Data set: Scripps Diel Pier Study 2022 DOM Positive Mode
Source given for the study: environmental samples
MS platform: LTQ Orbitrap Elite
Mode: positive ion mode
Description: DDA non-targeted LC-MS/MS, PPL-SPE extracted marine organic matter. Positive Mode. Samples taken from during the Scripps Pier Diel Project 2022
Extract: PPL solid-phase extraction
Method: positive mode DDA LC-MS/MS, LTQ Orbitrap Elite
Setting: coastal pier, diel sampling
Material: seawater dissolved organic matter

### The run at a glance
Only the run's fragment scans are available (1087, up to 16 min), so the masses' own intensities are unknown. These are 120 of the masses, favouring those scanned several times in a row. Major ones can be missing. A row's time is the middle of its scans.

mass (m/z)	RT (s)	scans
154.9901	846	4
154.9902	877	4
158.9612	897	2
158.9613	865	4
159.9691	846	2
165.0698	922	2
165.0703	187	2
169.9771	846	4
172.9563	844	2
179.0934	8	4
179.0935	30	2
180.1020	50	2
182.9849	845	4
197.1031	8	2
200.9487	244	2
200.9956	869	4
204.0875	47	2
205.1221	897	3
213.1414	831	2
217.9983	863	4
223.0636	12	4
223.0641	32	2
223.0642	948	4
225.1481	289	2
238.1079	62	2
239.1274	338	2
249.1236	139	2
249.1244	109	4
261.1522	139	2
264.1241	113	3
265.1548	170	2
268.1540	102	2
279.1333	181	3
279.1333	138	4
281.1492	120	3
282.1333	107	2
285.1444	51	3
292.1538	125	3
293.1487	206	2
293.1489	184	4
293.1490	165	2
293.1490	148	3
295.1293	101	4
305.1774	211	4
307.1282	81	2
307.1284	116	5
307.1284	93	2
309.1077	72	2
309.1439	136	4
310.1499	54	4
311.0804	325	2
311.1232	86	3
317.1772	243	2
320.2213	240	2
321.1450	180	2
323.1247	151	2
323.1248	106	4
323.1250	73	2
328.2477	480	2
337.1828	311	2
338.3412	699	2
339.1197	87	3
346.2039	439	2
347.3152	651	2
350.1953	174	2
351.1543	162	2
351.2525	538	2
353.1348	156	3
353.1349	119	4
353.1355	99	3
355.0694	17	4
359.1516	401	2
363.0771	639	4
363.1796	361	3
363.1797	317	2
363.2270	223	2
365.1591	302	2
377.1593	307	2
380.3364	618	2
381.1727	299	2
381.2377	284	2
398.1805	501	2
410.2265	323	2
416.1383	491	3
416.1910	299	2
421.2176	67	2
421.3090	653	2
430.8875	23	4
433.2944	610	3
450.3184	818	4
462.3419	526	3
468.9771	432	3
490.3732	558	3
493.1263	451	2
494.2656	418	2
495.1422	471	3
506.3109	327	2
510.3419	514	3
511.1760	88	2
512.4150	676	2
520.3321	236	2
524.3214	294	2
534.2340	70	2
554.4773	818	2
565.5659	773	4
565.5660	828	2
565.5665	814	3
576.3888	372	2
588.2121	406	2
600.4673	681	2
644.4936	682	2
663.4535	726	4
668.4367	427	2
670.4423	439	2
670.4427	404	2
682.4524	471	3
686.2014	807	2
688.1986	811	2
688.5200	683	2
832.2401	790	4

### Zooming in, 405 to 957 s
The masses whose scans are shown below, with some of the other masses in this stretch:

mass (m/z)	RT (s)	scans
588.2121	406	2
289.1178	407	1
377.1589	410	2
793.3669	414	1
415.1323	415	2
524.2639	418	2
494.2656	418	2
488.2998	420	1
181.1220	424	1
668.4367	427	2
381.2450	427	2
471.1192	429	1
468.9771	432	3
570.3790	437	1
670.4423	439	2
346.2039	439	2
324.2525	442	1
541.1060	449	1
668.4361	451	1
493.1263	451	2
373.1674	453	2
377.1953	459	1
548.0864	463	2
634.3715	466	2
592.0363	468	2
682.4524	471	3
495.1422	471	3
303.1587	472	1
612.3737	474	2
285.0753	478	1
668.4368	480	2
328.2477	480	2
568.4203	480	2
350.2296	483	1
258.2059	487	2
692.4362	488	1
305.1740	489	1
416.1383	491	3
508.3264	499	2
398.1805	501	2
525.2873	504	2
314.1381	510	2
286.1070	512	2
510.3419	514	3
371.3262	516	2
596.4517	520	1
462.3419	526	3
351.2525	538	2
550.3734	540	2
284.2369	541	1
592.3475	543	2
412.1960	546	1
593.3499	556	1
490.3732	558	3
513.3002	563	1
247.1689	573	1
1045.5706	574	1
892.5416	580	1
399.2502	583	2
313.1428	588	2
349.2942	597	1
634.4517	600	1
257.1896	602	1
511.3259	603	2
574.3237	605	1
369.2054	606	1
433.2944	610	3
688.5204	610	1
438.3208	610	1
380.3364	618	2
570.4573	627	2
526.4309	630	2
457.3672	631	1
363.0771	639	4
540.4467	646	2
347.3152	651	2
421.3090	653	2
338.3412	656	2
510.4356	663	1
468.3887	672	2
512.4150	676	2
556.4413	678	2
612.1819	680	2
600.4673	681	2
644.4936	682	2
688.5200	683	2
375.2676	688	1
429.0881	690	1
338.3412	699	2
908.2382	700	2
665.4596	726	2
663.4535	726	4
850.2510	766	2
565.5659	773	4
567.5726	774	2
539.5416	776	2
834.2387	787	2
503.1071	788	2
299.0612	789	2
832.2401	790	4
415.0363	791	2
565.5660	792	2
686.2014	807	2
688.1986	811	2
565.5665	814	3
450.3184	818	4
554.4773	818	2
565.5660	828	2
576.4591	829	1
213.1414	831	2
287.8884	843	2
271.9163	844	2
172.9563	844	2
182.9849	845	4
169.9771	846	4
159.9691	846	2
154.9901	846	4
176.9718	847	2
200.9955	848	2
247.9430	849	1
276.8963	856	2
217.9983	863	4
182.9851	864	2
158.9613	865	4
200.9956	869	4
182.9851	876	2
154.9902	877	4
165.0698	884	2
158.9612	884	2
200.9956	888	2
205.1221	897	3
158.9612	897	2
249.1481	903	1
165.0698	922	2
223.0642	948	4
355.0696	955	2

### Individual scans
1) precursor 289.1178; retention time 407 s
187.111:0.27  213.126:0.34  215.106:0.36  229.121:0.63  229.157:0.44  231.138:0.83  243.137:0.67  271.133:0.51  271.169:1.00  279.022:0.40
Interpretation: Ion formula probably C15H17N2O4+. The call may need more than this one scan.

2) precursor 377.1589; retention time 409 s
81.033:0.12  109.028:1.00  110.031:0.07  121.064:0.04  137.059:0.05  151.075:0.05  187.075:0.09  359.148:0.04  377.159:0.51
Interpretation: The ion is C20H25O7+. (p = 1.00).
Peak assignments:
- 81.033 C5H5O+
- 109.028 C6H5O2+
- 121.064 C8H9O+
- 137.059 C8H9O2+
- 151.075 C9H11O2+
- 187.075 C12H11O2+ loss of C8H14O5
- 359.148 C20H23O6+ loss of H2O
- 377.159 C20H25O7+ (precursor)

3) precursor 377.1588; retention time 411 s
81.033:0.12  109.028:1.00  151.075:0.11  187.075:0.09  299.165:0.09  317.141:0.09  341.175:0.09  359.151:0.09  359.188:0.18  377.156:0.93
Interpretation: The ion is C20H25O7+. A better scan would help confirm this. (p = 0.93).
Peak assignments:
- 81.033 C5H5O+
- 109.028 C6H5O2+
- 151.075 C9H11O2+
- 187.075 C12H11O2+ loss of C8H14O5
- 377.156 C20H25O7+ (precursor)
Structure candidates for C20H24O7 [M+H]+, most likely first:
- 0.08 Diosbulbin A, COC(=O)C1CC(O)CC2C1C1CC3(OC(c4ccoc4)CC23C)C(=O)O1
- 0.03 Diosbulbin F, COC(=O)C1CC(O)CC2C1C(=O)CC1C(=O)OC(c3ccoc3)CC12C
- 0.89 none of these

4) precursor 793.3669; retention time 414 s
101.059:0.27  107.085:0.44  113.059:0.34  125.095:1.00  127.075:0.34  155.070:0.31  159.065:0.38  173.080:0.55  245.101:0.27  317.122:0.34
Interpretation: Fragments with one fitting formula: 173.080 C8H13O4+, 159.065 C7H11O4+, 155.070 C8H11O3+, 127.075 C7H11O2+, 125.095 C8H13O+, 113.059 C6H9O2+, 107.085 C8H11+, 101.059 C5H9O2+. No confident formula. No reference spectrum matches.

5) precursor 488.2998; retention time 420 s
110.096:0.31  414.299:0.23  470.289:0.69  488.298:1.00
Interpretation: The ion is C28H42NO6+. (p = 0.98).
Peak assignments:
- 110.096 C7H12N+
- 414.299 C26H40NO3+ loss of C2H2O3
- 470.289 C28H40NO5+ loss of H2O
- 488.298 C28H42NO6+ (precursor)

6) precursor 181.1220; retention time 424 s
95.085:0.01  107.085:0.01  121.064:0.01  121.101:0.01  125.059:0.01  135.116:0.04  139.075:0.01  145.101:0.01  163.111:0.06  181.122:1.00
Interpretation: Level 3: C11H16O2 | [M+H]+ | Dihydroactinidiolide or isomer | CC1(C)CCCC2(C)OC(=O)C=C12. Compound class: Organoheterocyclic compounds > Benzofurans.
Peak assignments:
- 95.085 C7H11+ loss of C4H6O2
- 107.085 C8H11+ loss of C3H6O2
- 121.101 C9H13+ loss of C2H4O2
- 125.059 C7H9O2+ loss of C4H8
- 135.116 C10H15+ loss of CH2O2
- 139.075 C8H11O2+ loss of C3H6
- 145.101 C11H13+ loss of 2 H2O
- 163.111 C11H15O+ loss of H2O
- 181.122 C11H17O2+ (precursor)

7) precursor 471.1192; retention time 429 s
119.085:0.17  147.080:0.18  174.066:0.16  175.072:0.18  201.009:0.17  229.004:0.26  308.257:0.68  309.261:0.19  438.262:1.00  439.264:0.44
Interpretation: Fragments with one fitting formula: 119.085 C9H11+. No confident formula. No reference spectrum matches.

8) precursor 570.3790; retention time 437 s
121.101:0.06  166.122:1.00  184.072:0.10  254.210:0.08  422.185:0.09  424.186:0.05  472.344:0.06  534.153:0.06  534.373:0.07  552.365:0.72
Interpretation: Losses from the precursor: H2O to 552.365. Fragments with one fitting formula: 166.122 C10H16NO+. No confident formula. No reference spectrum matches.

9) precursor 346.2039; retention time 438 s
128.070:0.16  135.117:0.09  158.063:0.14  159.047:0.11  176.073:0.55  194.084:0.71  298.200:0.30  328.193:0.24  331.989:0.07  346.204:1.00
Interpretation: Ion formula probably C17H32NO4S+. (p = 0.87).
Peak assignments:
- 128.070 C6H10NO2+
- 135.117 C10H15+
- 158.063 C7H12NOS+ loss of C10H20O3
- 159.047 C7H11O2S+ loss of C10H21NO2
- 176.073 C7H14NO2S+ loss of C10H18O2
- 194.084 C7H16NO3S+ loss of C10H16O
- 298.200 C16H28NO4+ loss of CH4S
- 328.193 C17H30NO3S+ loss of H2O
- 346.204 C17H32NO4S+ (precursor)

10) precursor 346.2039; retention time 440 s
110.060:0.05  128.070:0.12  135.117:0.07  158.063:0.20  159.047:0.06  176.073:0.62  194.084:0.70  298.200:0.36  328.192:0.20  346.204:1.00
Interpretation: Ion formula probably C17H32NO4S+. (p = 0.87).
Peak assignments:
- 110.060 C6H8NO+
- 128.070 C6H10NO2+
- 135.117 C10H15+
- 158.063 C7H12NOS+ loss of C10H20O3
- 159.047 C7H11O2S+ loss of C10H21NO2
- 176.073 C7H14NO2S+ loss of C10H18O2
- 194.084 C7H16NO3S+ loss of C10H16O
- 298.200 C16H28NO4+ loss of CH4S
- 328.192 C17H30NO3S+ loss of H2O
- 346.204 C17H32NO4S+ (precursor)

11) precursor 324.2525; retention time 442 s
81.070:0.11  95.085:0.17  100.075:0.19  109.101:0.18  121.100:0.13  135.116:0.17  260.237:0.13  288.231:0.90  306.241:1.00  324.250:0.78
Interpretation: The ion is C19H34NO3+. (p = 0.99).
Peak assignments:
- 81.070 C6H9+
- 95.085 C7H11+
- 100.075 C5H10NO+
- 109.101 C8H13+
- 121.100 C9H13+
- 135.116 C10H15+ loss of C9H19NO3
- 260.237 C18H30N+ loss of CH2O2 + H2O
- 288.231 C19H30NO+ loss of 2 H2O
- 306.241 C19H32NO2+ loss of H2O
- 324.250 C19H34NO3+ (precursor)

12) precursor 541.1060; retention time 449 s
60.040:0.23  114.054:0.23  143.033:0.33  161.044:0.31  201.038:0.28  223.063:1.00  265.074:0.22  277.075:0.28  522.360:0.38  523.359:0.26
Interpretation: Fragments with one fitting formula: 161.044 C6H9O5+, 143.033 C6H7O4+, 114.054 C5H8NO2+. No confident formula. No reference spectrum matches.

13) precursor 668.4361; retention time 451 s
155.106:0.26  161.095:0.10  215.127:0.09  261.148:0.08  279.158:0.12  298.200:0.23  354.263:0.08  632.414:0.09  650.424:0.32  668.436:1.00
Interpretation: Ion formula probably C36H62NO10+. (p = 0.82).
Peak assignments:
- 155.106 C9H15O2+
- 161.095 C11H13O+
- 215.127 C11H19O4+
- 261.148 C16H21O3+
- 279.158 C16H23O4+
- 298.200 C16H28NO4+
- 354.263 C20H36NO4+
- 632.414 C36H58NO8+ loss of 2 H2O
- 650.424 C36H60NO9+ loss of H2O
- 668.436 C36H62NO10+ (precursor)

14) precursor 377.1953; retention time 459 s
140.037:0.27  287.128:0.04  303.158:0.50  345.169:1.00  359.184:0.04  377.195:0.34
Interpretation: Ion C21H29O6+, likely [M+H]+ of C21H28O6; structure open. (p = 0.99).
Peak assignments:
- 303.158 C18H23O4+ loss of C3H6O2
- 345.169 C20H25O5+ loss of CH4O
- 359.184 C21H27O5+ loss of H2O
- 377.195 C21H29O6+ (precursor)

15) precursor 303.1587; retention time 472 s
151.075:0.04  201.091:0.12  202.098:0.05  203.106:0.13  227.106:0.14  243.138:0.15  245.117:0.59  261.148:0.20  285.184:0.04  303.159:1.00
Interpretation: The ion is C18H23O4+. (p = 1.00).
Peak assignments:
- 151.075 C9H11O2+ loss of C9H12O2
- 201.091 C13H13O2+ loss of C5H10O2
- 203.106 C13H15O2+ loss of C5H8O2
- 227.106 C15H15O2+ loss of C3H8O2
- 243.138 C16H19O2+ loss of C2H4O2
- 245.117 C15H17O3+ loss of C3H6O
- 261.148 C16H21O3+ loss of C2H2O
- 303.159 C18H23O4+ (precursor)

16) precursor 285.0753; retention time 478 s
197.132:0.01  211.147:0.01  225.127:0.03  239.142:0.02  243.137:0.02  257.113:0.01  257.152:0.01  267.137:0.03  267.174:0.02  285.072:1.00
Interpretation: No confident formula. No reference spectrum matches.

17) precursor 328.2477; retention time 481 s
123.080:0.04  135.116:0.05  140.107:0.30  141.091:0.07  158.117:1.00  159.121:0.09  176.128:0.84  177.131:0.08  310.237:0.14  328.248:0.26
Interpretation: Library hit: CC(C)CC1NC(=O)CCCCCCCC(C)OC(=O)CC1O; C18H33NO4; [M+H]+. Regioisomers cannot be ruled out by MS2.
Peak assignments:
- 123.080 C8H11O+
- 135.116 C10H15+ loss of C8H19NO4
- 140.107 C8H14NO+ loss of C10H20O3
- 158.117 C8H16NO2+ loss of C10H18O2
- 176.128 C8H18NO3+ loss of C10H16O
- 310.237 C18H32NO3+ loss of H2O
- 328.248 C18H34NO4+ (precursor)

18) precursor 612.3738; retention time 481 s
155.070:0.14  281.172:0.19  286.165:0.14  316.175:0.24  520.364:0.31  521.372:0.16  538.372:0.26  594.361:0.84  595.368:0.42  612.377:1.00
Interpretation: Losses from the precursor: H2O to 594.361, C2H2O3 to 538.372. No confident formula. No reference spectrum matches.

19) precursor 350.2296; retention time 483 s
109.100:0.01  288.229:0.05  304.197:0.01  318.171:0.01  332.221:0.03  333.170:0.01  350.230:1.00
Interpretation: Comes out with scan 17, and the two masses fit one molecule, C18H33NO4, as [M+H]+ there and [M+Na]+ here. The ion is then C18H33NNaO4+.
Peak assignments:
- 109.100 C8H13+
- 288.229 C17H31NNaO+ loss of CH2O3
- 350.230 C18H33NNaO4+ (precursor)

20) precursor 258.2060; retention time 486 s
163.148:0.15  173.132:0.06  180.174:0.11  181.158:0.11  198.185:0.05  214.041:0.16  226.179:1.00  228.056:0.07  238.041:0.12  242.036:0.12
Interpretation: Ion C14H28NO3+, likely [M+H]+ of C14H27NO3; structure open. (p = 0.96). Class: Fatty Acyls.
Peak assignments:
- 163.148 C12H19+
- 173.132 C13H17+
- 180.174 C12H22N+ loss of C2H6O3
- 181.158 C12H21O+ loss of C2H7NO2
- 198.185 C12H24NO+ loss of C2H4O2
- 226.179 C13H24NO2+ loss of CH4O
Structure candidates for C14H27NO3 [M+H]+, most likely first:
- 0.08 COC(=O)CCCCCCCCCCCC(N)=O (in silico)
- 0.03 14-amino-14-oxotetradecanoic acid, NC(=O)CCCCCCCCCCCCC(=O)O (in silico)
- 0.89 none of these

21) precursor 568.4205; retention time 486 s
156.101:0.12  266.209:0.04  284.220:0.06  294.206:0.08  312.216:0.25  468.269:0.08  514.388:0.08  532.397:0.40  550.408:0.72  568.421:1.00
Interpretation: Ion formula probably C32H58NO7+. (p = 0.75).
Peak assignments:
- 156.101 C8H14NO2+
- 266.209 C16H28NO2+
- 284.220 C16H30NO3+
- 294.206 C17H28NO3+
- 312.216 C17H30NO4+
- 514.388 C32H52NO4+ loss of 3 H2O
- 532.397 C32H54NO5+ loss of 2 H2O
- 550.408 C32H56NO6+ loss of H2O
- 568.421 C32H58NO7+ (precursor)

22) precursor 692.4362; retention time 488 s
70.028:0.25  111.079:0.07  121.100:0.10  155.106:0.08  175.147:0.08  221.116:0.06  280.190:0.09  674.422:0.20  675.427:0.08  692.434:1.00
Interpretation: Losses from the precursor: H2O to 674.422. Fragments with one fitting formula: 155.106 C9H15O2+, 121.100 C9H13+, 70.028 C3H4NO+. No confident formula. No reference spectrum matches.

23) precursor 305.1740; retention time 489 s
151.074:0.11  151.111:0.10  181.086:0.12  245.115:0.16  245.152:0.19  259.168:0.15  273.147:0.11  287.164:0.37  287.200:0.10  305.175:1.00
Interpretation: Losses from the precursor: CH4O to 273.147, CH2O2 to 259.168, C2H4O2 to 245.152. Fragments with one fitting formula: 151.111 C10H15O+. No confident formula. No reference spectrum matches.

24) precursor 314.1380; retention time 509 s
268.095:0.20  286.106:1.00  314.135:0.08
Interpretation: Best structure, with high confidence: Coumarin 314, CCOC(=O)c1cc2cc3c4c(c2oc1=O)CCCN4CCC3 (C18H19NO4, [M+H]+). (p = 0.94). Class: Coumarins and derivatives.
Peak assignments:
- 268.095 C16H14NO3+ loss of C2H6O
- 286.106 C16H16NO4+ loss of C2H4
- 314.135 C18H20NO4+ (precursor)
Structure candidates for C18H19NO4 [M+H]+, most likely first:
- 0.94 Coumarin 314, CCOC(=O)c1cc2cc3c4c(c2oc1=O)CCCN4CCC3
- 0.06 none of these

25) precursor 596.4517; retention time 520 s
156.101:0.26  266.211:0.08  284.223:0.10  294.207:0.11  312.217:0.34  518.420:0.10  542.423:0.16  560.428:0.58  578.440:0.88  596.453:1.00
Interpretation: Losses from the precursor: H2O to 578.440, 2 H2O to 560.428. Fragments with one fitting formula: 156.101 C8H14NO2+. No confident formula. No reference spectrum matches.

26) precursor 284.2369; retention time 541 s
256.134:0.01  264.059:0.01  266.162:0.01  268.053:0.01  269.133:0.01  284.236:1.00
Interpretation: Ion formula probably C20H30N+.

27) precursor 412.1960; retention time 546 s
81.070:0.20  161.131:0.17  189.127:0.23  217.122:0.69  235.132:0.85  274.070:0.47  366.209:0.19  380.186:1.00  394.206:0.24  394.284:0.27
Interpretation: Fragments with one fitting formula: 161.131 C12H17+, 81.070 C6H9+. No confident formula. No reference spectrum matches.

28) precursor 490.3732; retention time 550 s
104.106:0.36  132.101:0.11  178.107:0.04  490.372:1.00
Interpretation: The ion is C26H52NO7+. (p = 0.99).
Peak assignments:
- 104.106 C5H14NO+
- 132.101 C6H14NO2+
- 178.107 C7H16NO4+
- 490.372 C26H52NO7+ (precursor)

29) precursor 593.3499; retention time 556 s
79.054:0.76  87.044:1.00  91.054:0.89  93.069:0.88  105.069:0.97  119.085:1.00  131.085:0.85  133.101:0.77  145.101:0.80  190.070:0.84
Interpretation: Fragments with one fitting formula: 145.101 C11H13+, 133.101 C10H13+, 131.085 C10H11+, 119.085 C9H11+, 105.069 C8H9+, 93.069 C7H9+, 91.054 C7H7+, 87.044 C4H7O2+, 79.054 C6H7+. Commonly read as 91.054 (benzyl or tropylium), though other structures fit. No confident formula. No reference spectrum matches.

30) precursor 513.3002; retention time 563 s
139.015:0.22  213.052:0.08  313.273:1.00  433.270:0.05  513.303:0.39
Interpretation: Formula candidates: C29H46NaO4S+, score 0.15. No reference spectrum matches.

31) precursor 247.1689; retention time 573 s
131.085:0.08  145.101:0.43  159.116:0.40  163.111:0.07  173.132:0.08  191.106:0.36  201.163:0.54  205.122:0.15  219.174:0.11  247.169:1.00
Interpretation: The ion is C16H23O2+. (p = 1.00).
Peak assignments:
- 131.085 C10H11+ loss of C6H12O2
- 145.101 C11H13+ loss of C5H10O2
- 159.116 C12H15+ loss of C4H8O2
- 163.111 C11H15O+ loss of C5H8O
- 173.132 C13H17+ loss of C3H6O2
- 191.106 C12H15O2+ loss of C4H8
- 201.163 C15H21+ loss of CH2O2
- 205.122 C13H17O2+ loss of C3H6
- 219.174 C15H23O+ loss of CO
- 247.169 C16H23O2+ (precursor)

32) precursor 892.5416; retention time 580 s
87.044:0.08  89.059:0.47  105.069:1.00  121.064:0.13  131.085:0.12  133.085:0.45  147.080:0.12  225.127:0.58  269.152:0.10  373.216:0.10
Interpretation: Ion C48H78NO14+, likely [M+NH4]+ of C48H74O14; structure open. (p = 0.94). Class: Benzene and substituted derivatives.
Peak assignments:
- 87.044 C4H7O2+
- 105.069 C8H9+
- 121.064 C8H9O+
- 131.085 C10H11+
- 147.080 C10H11O+
- 225.127 C16H17O+
- 269.152 C18H21O2+
- 373.216 C26H29O2+

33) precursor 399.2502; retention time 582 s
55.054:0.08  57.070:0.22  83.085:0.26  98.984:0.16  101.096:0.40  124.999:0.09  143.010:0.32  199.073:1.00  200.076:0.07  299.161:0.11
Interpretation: Neutral formula C18H39O7P ([M+H]+); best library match Tri(butoxyethyl)phosphate, SMILES CCCCOCCOP(=O)(OCCOCCCC)OCCOCCCC. A positional isomer or stereoisomer could give the same spectrum. Compound class: Organic acids and derivatives > Organic phosphoric acids and derivatives.
Peak assignments:
- 57.070 C4H9+
- 83.085 C6H11+
- 98.984 H4O4P+
- 101.096 C6H13O+
- 124.999 C2H6O4P+
- 143.010 C2H8O5P+
- 199.073 C6H16O5P+
- 299.161 C12H28O6P+ loss of C6H12O

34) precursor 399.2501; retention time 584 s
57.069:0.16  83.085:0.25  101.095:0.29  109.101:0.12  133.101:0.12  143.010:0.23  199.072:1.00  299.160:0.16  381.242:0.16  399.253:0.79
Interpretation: Formula candidates: C18H40O7P+, score 0.77; C23H36NaO4+, score 0.16. Top candidate: [M+H]+ of C18H39O7P. Assuming C18H40O7P+: fragments: 299.160 C12H28O6P+, 199.072 C6H16O5P+, 143.010 C2H8O5P+, 133.101 C10H13+, 109.101 C8H13+, 101.095 C6H13O+, 83.085 C6H11+, 57.069 C4H9+. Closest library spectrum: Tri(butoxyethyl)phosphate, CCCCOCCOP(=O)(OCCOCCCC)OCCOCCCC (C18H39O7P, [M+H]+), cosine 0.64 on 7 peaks; too weak to name it.

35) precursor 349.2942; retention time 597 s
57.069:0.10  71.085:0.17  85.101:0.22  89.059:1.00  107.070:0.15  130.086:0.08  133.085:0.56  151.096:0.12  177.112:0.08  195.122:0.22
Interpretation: Ion C19H41O5+, likely [M+H]+ of C19H40O5; structure open. (p = 0.98). Class: Organooxygen compounds.
Peak assignments:
- 57.069 C4H9+
- 71.085 C5H11+
- 85.101 C6H13+
- 107.070 C4H11O3+
- 151.096 C6H15O4+ loss of C13H26O
- 195.122 C8H19O5+ loss of C11H22

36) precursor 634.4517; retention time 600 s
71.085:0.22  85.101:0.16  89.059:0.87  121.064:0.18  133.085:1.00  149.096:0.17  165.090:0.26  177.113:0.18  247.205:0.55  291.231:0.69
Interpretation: The ion is C33H64NO10+. (p = 1.00).
Peak assignments:
- 71.085 C5H11+
- 85.101 C6H13+
- 89.059 C4H9O2+
- 121.064 C8H9O+
- 133.085 C6H13O3+
- 149.096 C10H13O+
- 165.090 C10H13O2+
- 247.205 C17H27O+
- 291.231 C19H31O2+

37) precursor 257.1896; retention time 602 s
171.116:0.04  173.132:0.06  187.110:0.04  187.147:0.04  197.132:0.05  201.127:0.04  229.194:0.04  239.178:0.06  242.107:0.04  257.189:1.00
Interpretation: The ion is C18H25O+. (p = 0.98).
Peak assignments:
- 171.116 C13H15+ loss of C5H10O
- 173.132 C13H17+ loss of C5H8O
- 187.110 C13H15O+ loss of C5H10
- 187.147 C14H19+ loss of C4H6O
- 197.132 C15H17+ loss of C3H8O
- 201.127 C14H17O+ loss of C4H8
- 229.194 C17H25+ loss of CO
- 239.178 C18H23+ loss of H2O
- 257.189 C18H25O+ (precursor)

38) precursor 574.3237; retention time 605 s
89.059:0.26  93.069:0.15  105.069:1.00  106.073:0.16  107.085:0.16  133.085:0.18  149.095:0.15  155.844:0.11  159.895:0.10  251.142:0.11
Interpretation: Fragments with one fitting formula: 149.095 C10H13O+, 133.085 C6H13O3+, 107.085 C8H11+, 105.069 C8H9+, 93.069 C7H9+, 89.059 C4H9O2+. Commonly read as 133.085 (polyethylene glycol unit), 89.059 (polyethylene glycol unit), though other structures fit. No confident formula. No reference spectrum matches.

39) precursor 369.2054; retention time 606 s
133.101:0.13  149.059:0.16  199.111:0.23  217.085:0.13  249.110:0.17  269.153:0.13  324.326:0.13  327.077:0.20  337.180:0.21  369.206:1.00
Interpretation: The ion is C23H29O4+. (p = 0.99).
Peak assignments:
- 133.101 C10H13+
- 149.059 C9H9O2+
- 199.111 C14H15O+ loss of C9H14O3
- 217.085 C13H13O3+ loss of C10H16O
- 249.110 C14H17O4+ loss of C9H12
- 269.153 C18H21O2+ loss of C5H8O2
- 369.206 C23H29O4+ (precursor)

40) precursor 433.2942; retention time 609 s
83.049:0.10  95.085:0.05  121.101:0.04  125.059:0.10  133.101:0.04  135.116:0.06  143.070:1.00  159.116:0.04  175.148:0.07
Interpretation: The ion is C26H41O5+. (p = 1.00).
Peak assignments:
- 83.049 C5H7O+
- 95.085 C7H11+
- 121.101 C9H13+
- 125.059 C7H9O2+
- 133.101 C10H13+
- 135.116 C10H15+
- 143.070 C7H11O3+
- 159.116 C12H15+
- 175.148 C13H19+

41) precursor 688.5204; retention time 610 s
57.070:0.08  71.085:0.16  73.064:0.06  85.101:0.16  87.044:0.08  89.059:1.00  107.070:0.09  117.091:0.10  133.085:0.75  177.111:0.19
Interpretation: Ion C34H74NO12+, likely [M+NH4]+ of C34H70O12; structure open. (p = 0.93). Class: Organooxygen compounds.
Peak assignments:
- 57.070 C4H9+
- 71.085 C5H11+
- 73.064 C4H9O+
- 85.101 C6H13+
- 87.044 C4H7O2+
- 89.059 C4H9O2+
- 107.070 C4H11O3+
- 117.091 C6H13O2+
- 133.085 C6H13O3+
- 177.111 C8H17O4+

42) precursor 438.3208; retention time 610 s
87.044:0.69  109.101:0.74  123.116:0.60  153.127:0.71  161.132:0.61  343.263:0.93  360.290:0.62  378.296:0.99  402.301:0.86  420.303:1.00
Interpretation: The ion is C25H44NO5+. (p = 0.99).
Peak assignments:
- 87.044 C4H7O2+
- 109.101 C8H13+
- 123.116 C9H15+
- 153.127 C10H17O+
- 161.132 C12H17+

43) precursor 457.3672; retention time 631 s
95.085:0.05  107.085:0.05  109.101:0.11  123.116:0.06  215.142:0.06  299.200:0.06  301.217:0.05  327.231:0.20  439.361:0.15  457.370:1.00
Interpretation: Fragments with one fitting formula: 123.116 C9H15+, 109.101 C8H13+, 107.085 C8H11+, 95.085 C7H11+. No confident formula. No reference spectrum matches.

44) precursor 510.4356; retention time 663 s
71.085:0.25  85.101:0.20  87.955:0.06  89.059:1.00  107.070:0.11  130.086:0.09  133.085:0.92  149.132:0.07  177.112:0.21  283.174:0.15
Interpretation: [M+NH4]+ of C27H56O7; a weak lead is CCCCCCCCCCCCCCCOCCOCCOCCOCCOCCOCCO or something close to it. (p = 0.61). Class: Organooxygen compounds.
Peak assignments:
- 71.085 C5H11+
- 85.101 C6H13+
- 107.070 C4H11O3+
- 149.132 C11H17+
- 283.174 C12H27O7+

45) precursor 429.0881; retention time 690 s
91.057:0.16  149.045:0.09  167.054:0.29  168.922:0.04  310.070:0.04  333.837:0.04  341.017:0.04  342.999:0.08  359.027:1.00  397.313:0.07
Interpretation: Likely siloxane background ion. (p = 0.95)

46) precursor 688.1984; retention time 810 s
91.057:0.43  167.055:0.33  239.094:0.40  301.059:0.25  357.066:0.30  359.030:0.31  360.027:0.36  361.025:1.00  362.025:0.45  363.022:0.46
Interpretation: Fragments with one fitting formula: 167.055 C6H7N4O2+. No confident formula. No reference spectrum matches.

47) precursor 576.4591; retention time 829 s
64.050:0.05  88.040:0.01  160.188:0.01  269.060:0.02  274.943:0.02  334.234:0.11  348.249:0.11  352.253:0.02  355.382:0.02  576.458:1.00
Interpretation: [M+Na]+ of C33H63NO5; a weak lead is NAGly 15:0/16:0, CCCCCCCCCCCCCCC(=O)OC(CCCCCCCC)CCCCCCC(=O)NCC(=O)O or something close to it. (p = 0.68). Class: Carboxylic acids and derivatives.
Peak assignments:
- 88.040 C3H6NO2+
- 334.234 C18H33NNaO3+
- 348.249 C19H35NNaO3+
- 576.458 C33H63NNaO5+ (precursor)
Structure candidates for C33H63NO5 [M+Na]+, most likely first:
- 0.12 NAGly 15:0/16:0, CCCCCCCCCCCCCCC(=O)OC(CCCCCCCC)CCCCCCC(=O)NCC(=O)O
- 0.06 2-(9-tetradecanoyloxyheptadecanoylamino)acetic acid, CCCCCCCCCCCCCC(=O)OC(CCCCCCCC)CCCCCCCC(=O)NCC(=O)O
- 0.05 CC(C)CCCCCCCCCCCC(CC(=O)NCC(=O)O)OC(=O)CCCCCCCCCCC(C)C
- 0.03 Topostin B-553, CCCCCCCCCCCCCC(CC(=O)NCC(=O)O)OC(=O)CCCCCCCCCCCC(C)C
- 0.74 none of these

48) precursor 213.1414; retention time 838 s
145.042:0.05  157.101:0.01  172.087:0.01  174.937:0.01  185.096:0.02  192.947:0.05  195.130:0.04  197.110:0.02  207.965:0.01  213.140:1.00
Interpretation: Losses from the precursor: H2O to 195.130. No confident formula. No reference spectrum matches.

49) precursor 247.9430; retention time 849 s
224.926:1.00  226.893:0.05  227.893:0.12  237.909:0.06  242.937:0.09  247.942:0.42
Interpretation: Likely inorganic or metal-containing ion. (p = 0.80)

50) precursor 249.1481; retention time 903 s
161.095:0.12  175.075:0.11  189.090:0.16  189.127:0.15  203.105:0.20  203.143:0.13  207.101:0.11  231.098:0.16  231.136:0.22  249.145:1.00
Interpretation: Losses from the precursor: H2O to 231.136, CH2O2 to 203.143, C2H6O to 203.105, C2H4O2 to 189.127. No confident formula. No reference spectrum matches.

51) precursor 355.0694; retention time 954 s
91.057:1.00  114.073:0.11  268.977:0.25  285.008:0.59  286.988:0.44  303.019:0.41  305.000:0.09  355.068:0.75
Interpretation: Likely siloxane background ion. A better scan would help confirm this. (p = 0.93)

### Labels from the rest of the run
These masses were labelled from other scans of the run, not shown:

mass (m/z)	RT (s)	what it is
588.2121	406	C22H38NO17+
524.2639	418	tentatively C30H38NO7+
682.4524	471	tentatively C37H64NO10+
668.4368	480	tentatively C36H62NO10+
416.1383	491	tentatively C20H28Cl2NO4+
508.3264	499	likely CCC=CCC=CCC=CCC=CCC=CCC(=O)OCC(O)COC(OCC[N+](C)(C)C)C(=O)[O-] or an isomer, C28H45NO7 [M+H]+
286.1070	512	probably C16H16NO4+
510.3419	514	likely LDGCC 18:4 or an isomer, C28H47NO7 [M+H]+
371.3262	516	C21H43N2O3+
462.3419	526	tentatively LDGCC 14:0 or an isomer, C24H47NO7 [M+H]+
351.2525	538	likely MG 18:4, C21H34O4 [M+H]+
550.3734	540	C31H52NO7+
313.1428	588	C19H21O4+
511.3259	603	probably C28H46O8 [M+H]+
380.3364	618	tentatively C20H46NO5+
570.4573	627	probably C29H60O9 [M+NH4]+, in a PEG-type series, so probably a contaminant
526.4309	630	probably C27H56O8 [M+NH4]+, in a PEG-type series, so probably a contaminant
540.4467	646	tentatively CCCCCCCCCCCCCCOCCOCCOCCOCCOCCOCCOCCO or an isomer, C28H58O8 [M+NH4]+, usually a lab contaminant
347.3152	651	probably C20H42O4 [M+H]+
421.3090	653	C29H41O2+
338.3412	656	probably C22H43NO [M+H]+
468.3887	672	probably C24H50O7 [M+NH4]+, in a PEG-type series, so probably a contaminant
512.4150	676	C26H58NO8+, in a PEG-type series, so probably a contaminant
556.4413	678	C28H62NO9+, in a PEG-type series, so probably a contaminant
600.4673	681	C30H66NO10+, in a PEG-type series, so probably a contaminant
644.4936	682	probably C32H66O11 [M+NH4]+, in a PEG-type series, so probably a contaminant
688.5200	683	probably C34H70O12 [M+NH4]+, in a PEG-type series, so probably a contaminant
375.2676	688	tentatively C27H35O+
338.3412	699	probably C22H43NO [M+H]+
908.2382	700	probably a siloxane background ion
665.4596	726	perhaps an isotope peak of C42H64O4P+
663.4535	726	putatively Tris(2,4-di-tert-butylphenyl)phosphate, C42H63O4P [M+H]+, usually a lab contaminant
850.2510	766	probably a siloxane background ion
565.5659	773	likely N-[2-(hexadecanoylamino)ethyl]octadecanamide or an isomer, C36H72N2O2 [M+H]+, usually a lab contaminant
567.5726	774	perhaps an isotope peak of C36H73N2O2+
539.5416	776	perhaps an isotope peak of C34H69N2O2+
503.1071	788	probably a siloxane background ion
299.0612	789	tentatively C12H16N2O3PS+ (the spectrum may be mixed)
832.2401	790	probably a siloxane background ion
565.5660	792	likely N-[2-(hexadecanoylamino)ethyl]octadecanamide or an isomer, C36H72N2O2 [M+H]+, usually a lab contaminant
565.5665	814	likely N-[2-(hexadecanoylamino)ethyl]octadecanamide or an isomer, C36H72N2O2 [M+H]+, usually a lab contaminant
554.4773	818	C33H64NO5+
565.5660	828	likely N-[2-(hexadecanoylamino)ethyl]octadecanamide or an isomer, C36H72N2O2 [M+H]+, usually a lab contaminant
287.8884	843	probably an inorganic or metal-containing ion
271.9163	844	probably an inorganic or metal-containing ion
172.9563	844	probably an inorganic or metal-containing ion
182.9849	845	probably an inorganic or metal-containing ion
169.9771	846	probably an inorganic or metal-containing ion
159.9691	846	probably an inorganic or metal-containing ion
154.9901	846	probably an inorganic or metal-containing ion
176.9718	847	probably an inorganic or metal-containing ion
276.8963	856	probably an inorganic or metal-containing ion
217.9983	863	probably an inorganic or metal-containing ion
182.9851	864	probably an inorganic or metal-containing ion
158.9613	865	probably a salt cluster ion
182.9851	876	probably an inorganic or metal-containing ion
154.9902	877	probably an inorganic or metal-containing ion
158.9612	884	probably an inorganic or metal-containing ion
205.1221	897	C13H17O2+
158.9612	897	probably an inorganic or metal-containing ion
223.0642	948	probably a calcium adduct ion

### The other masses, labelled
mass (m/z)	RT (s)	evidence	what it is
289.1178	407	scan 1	tentatively C15H17N2O4+
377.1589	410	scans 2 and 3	C20H25O7+
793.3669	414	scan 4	not assigned
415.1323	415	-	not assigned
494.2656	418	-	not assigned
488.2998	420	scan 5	C28H42NO6+
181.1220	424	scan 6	tentatively Dihydroactinidiolide or an isomer, C11H16O2 [M+H]+
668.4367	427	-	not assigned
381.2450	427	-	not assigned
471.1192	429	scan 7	not assigned
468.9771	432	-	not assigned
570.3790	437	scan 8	not assigned
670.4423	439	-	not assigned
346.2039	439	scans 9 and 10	tentatively C17H32NO4S+
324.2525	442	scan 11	C19H34NO3+
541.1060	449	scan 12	not assigned
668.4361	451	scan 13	tentatively C36H62NO10+
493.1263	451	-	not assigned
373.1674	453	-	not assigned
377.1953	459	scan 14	probably C21H28O6 [M+H]+
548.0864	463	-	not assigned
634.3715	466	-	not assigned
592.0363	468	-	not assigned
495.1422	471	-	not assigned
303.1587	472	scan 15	C18H23O4+
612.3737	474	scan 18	not assigned
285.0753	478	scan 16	not assigned
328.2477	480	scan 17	putatively CC(C)CC1NC(=O)CCCCCCCC(C)OC(=O)CC1O, C18H33NO4 [M+H]+
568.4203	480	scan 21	tentatively C32H58NO7+
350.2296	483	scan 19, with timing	probably [M+Na]+ of the molecule that gives 328.2477 (putatively CC(C)CC1NC(=O)CCCCCCCC(C)OC(=O)CC1O)
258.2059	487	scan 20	probably C14H27NO3 [M+H]+
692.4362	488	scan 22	not assigned
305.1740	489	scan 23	not assigned
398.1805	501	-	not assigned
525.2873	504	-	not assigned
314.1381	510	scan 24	Coumarin 314, C18H19NO4 [M+H]+, usually a lab contaminant
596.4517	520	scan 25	not assigned
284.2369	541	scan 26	tentatively C20H30N+
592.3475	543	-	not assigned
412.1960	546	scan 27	not assigned
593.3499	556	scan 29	not assigned
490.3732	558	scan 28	C26H52NO7+
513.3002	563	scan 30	not assigned
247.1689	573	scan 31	C16H23O2+
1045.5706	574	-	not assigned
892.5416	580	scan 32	probably C48H74O14 [M+NH4]+
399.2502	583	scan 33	putatively Tri(butoxyethyl)phosphate, C18H39O7P [M+H]+, usually a lab contaminant
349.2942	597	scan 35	probably C19H40O5 [M+H]+
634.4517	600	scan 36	C33H64NO10+
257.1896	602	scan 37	C18H25O+
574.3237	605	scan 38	not assigned
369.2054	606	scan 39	C23H29O4+
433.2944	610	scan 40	C26H41O5+
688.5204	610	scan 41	probably C34H70O12 [M+NH4]+
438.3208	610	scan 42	C25H44NO5+
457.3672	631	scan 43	not assigned
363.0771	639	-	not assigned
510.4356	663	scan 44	tentatively CCCCCCCCCCCCCCCOCCOCCOCCOCCOCCOCCO or an isomer, C27H56O7 [M+NH4]+, usually a lab contaminant
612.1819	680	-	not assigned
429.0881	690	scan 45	probably a siloxane background ion
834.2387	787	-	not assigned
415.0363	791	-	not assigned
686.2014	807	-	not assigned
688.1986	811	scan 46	not assigned
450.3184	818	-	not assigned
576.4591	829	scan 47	tentatively NAGly 15:0/16:0 or an isomer, C33H63NO5 [M+Na]+
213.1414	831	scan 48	not assigned
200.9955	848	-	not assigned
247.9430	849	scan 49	probably an inorganic or metal-containing ion
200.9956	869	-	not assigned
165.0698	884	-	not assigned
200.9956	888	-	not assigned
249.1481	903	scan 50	not assigned
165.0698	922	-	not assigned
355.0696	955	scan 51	probably a siloxane background ion

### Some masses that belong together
- At 480 s, 2 masses probably come from one molecule, putatively CC(C)CC1NC(=O)CCCCCCCC(C)OC(=O)CC1O (C18H33NO4): 328.2477 [M+H]+ and 350.2296 [M+Na]+.